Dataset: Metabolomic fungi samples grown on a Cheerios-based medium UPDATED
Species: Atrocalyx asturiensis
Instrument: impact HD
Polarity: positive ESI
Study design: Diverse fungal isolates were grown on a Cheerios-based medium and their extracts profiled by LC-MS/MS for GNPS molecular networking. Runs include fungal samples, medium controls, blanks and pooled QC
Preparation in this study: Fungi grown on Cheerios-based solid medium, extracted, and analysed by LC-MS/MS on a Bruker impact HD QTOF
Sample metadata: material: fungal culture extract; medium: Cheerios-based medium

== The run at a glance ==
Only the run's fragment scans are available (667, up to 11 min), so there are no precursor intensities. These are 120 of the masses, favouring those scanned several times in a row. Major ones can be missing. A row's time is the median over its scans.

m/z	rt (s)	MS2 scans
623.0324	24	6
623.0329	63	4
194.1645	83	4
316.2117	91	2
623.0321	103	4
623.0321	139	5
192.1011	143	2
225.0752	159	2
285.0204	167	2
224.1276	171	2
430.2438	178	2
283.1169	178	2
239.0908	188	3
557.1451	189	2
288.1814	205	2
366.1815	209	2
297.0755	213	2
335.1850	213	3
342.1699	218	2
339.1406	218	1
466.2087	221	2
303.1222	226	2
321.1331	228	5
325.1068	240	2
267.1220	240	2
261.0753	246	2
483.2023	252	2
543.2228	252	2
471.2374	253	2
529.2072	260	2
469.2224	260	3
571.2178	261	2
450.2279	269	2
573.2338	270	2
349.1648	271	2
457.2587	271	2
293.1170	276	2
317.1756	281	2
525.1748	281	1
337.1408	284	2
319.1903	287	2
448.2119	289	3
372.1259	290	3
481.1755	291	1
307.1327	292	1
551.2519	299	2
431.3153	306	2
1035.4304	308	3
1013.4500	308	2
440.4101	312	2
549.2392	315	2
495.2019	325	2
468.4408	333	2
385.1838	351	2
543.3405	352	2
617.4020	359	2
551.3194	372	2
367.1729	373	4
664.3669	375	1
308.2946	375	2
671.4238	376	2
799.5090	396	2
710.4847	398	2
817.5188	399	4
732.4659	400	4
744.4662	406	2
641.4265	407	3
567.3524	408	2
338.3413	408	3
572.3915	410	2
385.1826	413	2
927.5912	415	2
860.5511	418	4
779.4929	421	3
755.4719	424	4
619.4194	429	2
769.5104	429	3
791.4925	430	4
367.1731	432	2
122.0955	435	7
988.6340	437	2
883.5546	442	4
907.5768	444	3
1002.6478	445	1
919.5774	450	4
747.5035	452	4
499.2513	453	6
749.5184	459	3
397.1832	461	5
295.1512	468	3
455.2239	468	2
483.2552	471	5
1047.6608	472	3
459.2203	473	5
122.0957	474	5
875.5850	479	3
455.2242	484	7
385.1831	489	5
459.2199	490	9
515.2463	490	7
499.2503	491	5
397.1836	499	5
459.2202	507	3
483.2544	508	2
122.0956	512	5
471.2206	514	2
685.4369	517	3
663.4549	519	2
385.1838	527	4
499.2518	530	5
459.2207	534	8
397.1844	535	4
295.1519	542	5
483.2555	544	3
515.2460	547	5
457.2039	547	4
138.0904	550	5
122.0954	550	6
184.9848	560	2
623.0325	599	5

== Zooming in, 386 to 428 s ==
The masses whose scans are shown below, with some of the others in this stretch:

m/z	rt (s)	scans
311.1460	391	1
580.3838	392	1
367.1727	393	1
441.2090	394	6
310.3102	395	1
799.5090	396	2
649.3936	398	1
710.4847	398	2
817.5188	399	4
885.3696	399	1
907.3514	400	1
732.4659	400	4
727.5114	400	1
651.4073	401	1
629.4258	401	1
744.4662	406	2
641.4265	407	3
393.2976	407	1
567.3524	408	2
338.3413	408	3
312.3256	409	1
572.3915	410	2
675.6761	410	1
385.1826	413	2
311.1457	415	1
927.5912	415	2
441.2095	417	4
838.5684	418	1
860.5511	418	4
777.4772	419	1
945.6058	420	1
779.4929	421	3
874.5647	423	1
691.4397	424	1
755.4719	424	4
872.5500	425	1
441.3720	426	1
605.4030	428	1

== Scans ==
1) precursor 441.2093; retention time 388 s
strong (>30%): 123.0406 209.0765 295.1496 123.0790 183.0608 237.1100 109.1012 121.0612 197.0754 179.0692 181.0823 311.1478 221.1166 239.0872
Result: Ion C20H34NaO9+, likely [M+Na]+ of C20H34O9; structure open. A better scan would help confirm this.
Fragment ions:
109.1012 C8H13+
121.0612 C6H10NaO+
123.0790 C8H11O+
179.0692 C10H11O3+
181.0823 C8H14NaO3+
183.0608 C7H12NaO4+
209.0765 C9H14NaO4+
221.1166 C13H17O3+
239.0872 C10H16NaO5+
295.1496 C14H24NaO5+
311.1478 C16H23O6+

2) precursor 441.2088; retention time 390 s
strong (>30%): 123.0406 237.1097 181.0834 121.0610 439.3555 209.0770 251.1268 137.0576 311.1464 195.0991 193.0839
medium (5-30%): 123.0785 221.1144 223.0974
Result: Ion C20H34NaO9+, likely [M+Na]+ of C20H34O9; structure open. A better scan would help confirm this.
Fragment ions:
121.0610 C6H10NaO+
137.0576 C6H10NaO2+
193.0839 C11H13O3+
209.0770 C9H14NaO4+
251.1268 C14H19O4+

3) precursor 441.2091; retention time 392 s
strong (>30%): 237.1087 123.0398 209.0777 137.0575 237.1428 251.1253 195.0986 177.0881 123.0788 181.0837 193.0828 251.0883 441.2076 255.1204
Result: Best ion formula, uncertain: C20H34NaO9+. A better scan would help confirm this.
Fragment ions:
123.0788 C8H11O+
137.0575 C6H10NaO2+
177.0881 C9H14NaO2+
193.0828 C9H14NaO3+
195.0986 C9H16NaO3+
209.0777 C9H14NaO4+
237.1087 C11H18NaO4+
237.1428 C12H22NaO3+
251.0883 C11H16NaO5+
441.2076 precursor

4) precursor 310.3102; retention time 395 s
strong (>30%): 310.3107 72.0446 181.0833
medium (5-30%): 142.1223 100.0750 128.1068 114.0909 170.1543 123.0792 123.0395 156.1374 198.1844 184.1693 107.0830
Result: Best ion formula, uncertain: C20H40NO+.
Fragment ions:
72.0446 C3H6NO+
100.0750 C5H10NO+
114.0909 C6H12NO+
123.0792 C8H11O+
128.1068 C7H14NO+
142.1223 C8H16NO+
156.1374 C9H18NO+
184.1693 C11H22NO+
198.1844 C12H24NO+
310.3107 precursor

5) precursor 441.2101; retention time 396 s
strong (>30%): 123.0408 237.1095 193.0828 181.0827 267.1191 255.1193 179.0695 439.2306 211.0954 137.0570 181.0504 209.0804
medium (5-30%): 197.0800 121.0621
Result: Ion C20H34NaO9+, likely [M+Na]+ of C20H34O9; structure open. A better scan would help confirm this.
Fragment ions:
121.0621 C6H10NaO+
137.0570 C6H10NaO2+
179.0695 C10H11O3+
181.0827 C8H14NaO3+
193.0828 C9H14NaO3+
197.0800 C10H13O4+
209.0804 C11H13O4+
211.0954 C11H15O4+

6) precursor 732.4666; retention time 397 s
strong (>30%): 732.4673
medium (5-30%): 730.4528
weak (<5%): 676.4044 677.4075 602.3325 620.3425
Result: Tentative formulas, best first: C41H66NO10+, score 0.13. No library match.

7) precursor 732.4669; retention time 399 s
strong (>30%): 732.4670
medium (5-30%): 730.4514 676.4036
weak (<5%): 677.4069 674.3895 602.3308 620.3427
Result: Mass differences fit C4H8 to 676.4036. Tentative formulas, best first: C41H66NO10+, score 0.18. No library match.

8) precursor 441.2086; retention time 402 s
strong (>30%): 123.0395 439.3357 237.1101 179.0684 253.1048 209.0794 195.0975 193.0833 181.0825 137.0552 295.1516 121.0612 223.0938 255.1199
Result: Ion C20H34NaO9+, likely [M+Na]+ of C20H34O9; structure open. A better scan would help confirm this.
Fragment ions:
121.0612 C6H10NaO+
137.0552 C6H10NaO2+
179.0684 C10H11O3+
181.0825 C8H14NaO3+
195.0975 C9H16NaO3+
209.0794 C11H13O4+
237.1101 C13H17O4+

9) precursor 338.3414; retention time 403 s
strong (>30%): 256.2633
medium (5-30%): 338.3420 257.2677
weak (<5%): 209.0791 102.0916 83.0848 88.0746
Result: [M+H]+ of C22H43NO; probably N-cyclohexylhexadecanamide, CCCCCCCCCCCCCCCC(=O)NC1CCCCC1 or a near isomer. Class: Fatty Acyls.
Fragment ions:
256.2633 C16H34NO+
338.3420 precursor

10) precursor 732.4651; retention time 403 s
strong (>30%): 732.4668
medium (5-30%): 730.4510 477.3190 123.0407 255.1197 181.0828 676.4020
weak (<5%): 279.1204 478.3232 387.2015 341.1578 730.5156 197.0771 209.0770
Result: Tentative formulas, best first: C39H67NNaO10+, score 0.11. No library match.

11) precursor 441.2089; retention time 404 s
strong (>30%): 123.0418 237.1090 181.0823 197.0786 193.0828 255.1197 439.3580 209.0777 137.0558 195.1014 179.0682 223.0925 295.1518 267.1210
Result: Ion C20H34NaO9+, likely [M+Na]+ of C20H34O9; structure open. A better scan would help confirm this.
Fragment ions:
137.0558 C6H10NaO2+
179.0682 C10H11O3+
181.0823 C8H14NaO3+
193.0828 C9H14NaO3+
195.1014 C11H15O3+
209.0777 C9H14NaO4+
223.0925 C10H16NaO4+
267.1210 C14H19O5+

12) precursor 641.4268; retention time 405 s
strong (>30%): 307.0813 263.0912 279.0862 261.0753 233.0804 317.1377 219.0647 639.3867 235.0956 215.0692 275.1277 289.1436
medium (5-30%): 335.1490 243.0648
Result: Best ion formula, uncertain: C35H61O10+. This ion alone may not settle the call.
Fragment ions:
215.0692 C13H11O3+
219.0647 C12H11O4+
233.0804 C13H13O4+
235.0956 C13H15O4+
243.0648 C14H11O4+
261.0753 C14H13O5+
263.0912 C14H15O5+
275.1277 C16H19O4+
279.0862 C14H15O6+
289.1436 C17H21O4+
307.0813 C15H15O7+
317.1377 C18H21O5+
335.1490 C18H23O6+

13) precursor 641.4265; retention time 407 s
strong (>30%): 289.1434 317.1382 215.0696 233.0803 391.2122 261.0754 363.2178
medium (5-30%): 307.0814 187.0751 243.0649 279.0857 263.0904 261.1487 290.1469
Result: Best ion formula, uncertain: C35H61O10+. This ion alone may not settle the call.
Fragment ions:
187.0751 C12H11O2+
215.0696 C13H11O3+
233.0803 C13H13O4+
243.0649 C14H11O4+
261.0754 C14H13O5+
261.1487 C16H21O3+
263.0904 C14H15O5+
279.0857 C14H15O6+
289.1434 C17H21O4+
307.0814 C15H15O7+
317.1382 C18H21O5+

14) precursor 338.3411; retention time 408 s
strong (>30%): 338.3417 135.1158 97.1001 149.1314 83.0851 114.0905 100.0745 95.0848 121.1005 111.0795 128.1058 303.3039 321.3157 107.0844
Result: Ion formula C22H44NO+; adduct and structure open. Class: Fatty Acyls.
Fragment ions:
83.0851 C6H11+
95.0848 C7H11+
97.1001 C7H13+
100.0745 C5H10NO+
107.0844 C8H11+
111.0795 C7H11O+
114.0905 C6H12NO+
121.1005 C9H13+
128.1058 C7H14NO+
135.1158 C10H15+
149.1314 C11H17+
303.3039 C22H39+
338.3417 precursor

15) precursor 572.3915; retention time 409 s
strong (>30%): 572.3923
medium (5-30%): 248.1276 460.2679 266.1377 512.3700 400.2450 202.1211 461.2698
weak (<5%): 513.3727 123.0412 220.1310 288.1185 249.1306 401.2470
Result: Mass differences fit C2H4O2 to 512.3700. Tentative formulas, best first: C29H54N3O8+, score 0.15. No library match.

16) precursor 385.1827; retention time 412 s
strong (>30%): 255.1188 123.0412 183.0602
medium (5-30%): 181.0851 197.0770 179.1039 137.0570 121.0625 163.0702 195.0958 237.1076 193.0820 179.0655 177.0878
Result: Best ion formula, uncertain: C17H30NaO8+.
Fragment ions:
121.0625 C6H10NaO+
137.0570 C6H10NaO2+
177.0878 C9H14NaO2+
179.0655 C8H12NaO3+
179.1039 C9H16NaO2+
181.0851 C10H13O3+
193.0820 C9H14NaO3+
197.0770 C8H14NaO4+
237.1076 C11H18NaO4+
255.1188 C11H20NaO5+

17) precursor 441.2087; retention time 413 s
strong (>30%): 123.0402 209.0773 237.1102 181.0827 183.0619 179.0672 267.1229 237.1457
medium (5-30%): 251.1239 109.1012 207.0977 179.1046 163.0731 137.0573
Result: Ion C20H34NaO9+, likely [M+Na]+ of C20H34O9; structure open. A better scan would help confirm this.
Fragment ions:
109.1012 C8H13+
137.0573 C6H10NaO2+
179.0672 C8H12NaO3+
179.1046 C11H15O2+
181.0827 C8H14NaO3+
183.0619 C7H12NaO4+
207.0977 C10H16NaO3+
209.0773 C9H14NaO4+
237.1102 C13H17O4+
251.1239 C12H20NaO4+
267.1229 C14H19O5+

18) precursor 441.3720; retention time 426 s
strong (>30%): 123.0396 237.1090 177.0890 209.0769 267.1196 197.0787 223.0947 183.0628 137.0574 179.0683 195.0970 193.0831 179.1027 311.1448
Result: Best ion formula, uncertain: C30H49O2+. Much of the strong signal is not assigned to this ion.

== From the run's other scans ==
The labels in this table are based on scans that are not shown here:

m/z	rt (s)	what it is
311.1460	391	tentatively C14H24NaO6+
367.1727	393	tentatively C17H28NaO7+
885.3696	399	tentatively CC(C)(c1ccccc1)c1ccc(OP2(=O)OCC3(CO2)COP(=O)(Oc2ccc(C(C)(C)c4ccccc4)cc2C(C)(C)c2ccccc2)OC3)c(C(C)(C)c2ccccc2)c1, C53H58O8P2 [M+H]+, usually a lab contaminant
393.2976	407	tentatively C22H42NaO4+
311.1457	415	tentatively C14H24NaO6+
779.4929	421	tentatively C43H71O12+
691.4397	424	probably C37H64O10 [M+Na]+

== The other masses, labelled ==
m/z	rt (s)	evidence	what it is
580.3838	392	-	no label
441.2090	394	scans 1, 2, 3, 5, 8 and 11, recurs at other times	probably C20H34O9 [M+Na]+ (perhaps background, or a peak's tail)
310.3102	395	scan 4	tentatively C20H40NO+
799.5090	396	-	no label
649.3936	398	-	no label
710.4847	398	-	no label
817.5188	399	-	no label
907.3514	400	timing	probably [M+Na]+ of the molecule that gives 885.3696 (C53H58O8P2), usually a lab contaminant
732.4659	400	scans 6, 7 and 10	no label
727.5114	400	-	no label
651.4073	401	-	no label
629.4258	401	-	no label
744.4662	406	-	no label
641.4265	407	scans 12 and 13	tentatively C35H61O10+
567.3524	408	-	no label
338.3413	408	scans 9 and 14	likely N-cyclohexylhexadecanamide or an isomer, C22H43NO [M+H]+, usually a lab contaminant
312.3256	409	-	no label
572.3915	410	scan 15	no label
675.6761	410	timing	probably [2M+H]+ of the molecule that gives 338.3413 (likely N-cyclohexylhexadecanamide or an isomer), usually a lab contaminant
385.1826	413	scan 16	tentatively C17H30NaO8+
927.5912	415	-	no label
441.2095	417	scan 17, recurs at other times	probably C20H34O9 [M+Na]+ (perhaps background, or a peak's tail)
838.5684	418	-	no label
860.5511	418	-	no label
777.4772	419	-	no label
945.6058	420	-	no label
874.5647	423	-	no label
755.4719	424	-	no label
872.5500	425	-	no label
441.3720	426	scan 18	tentatively C30H49O2+ (the spectrum may be mixed)
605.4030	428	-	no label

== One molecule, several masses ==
- At 399 s, 2 masses probably come from one molecule, tentatively CC(C)(c1ccccc1)c1ccc(OP2(=O)OCC3(CO2)COP(=O)(Oc2ccc(C(C)(C)c4ccccc4)cc2C(C)(C)c2ccccc2)OC3)c(C(C)(C)c2ccccc2)c1 (C53H58O8P2), usually a lab contaminant: 885.3696 [M+H]+ and 907.3514 [M+Na]+.
- At 408 s, 2 masses probably come from one molecule, likely N-cyclohexylhexadecanamide or an isomer (C22H43NO), usually a lab contaminant: 338.3413 [M+H]+ and 675.6761 [2M+H]+.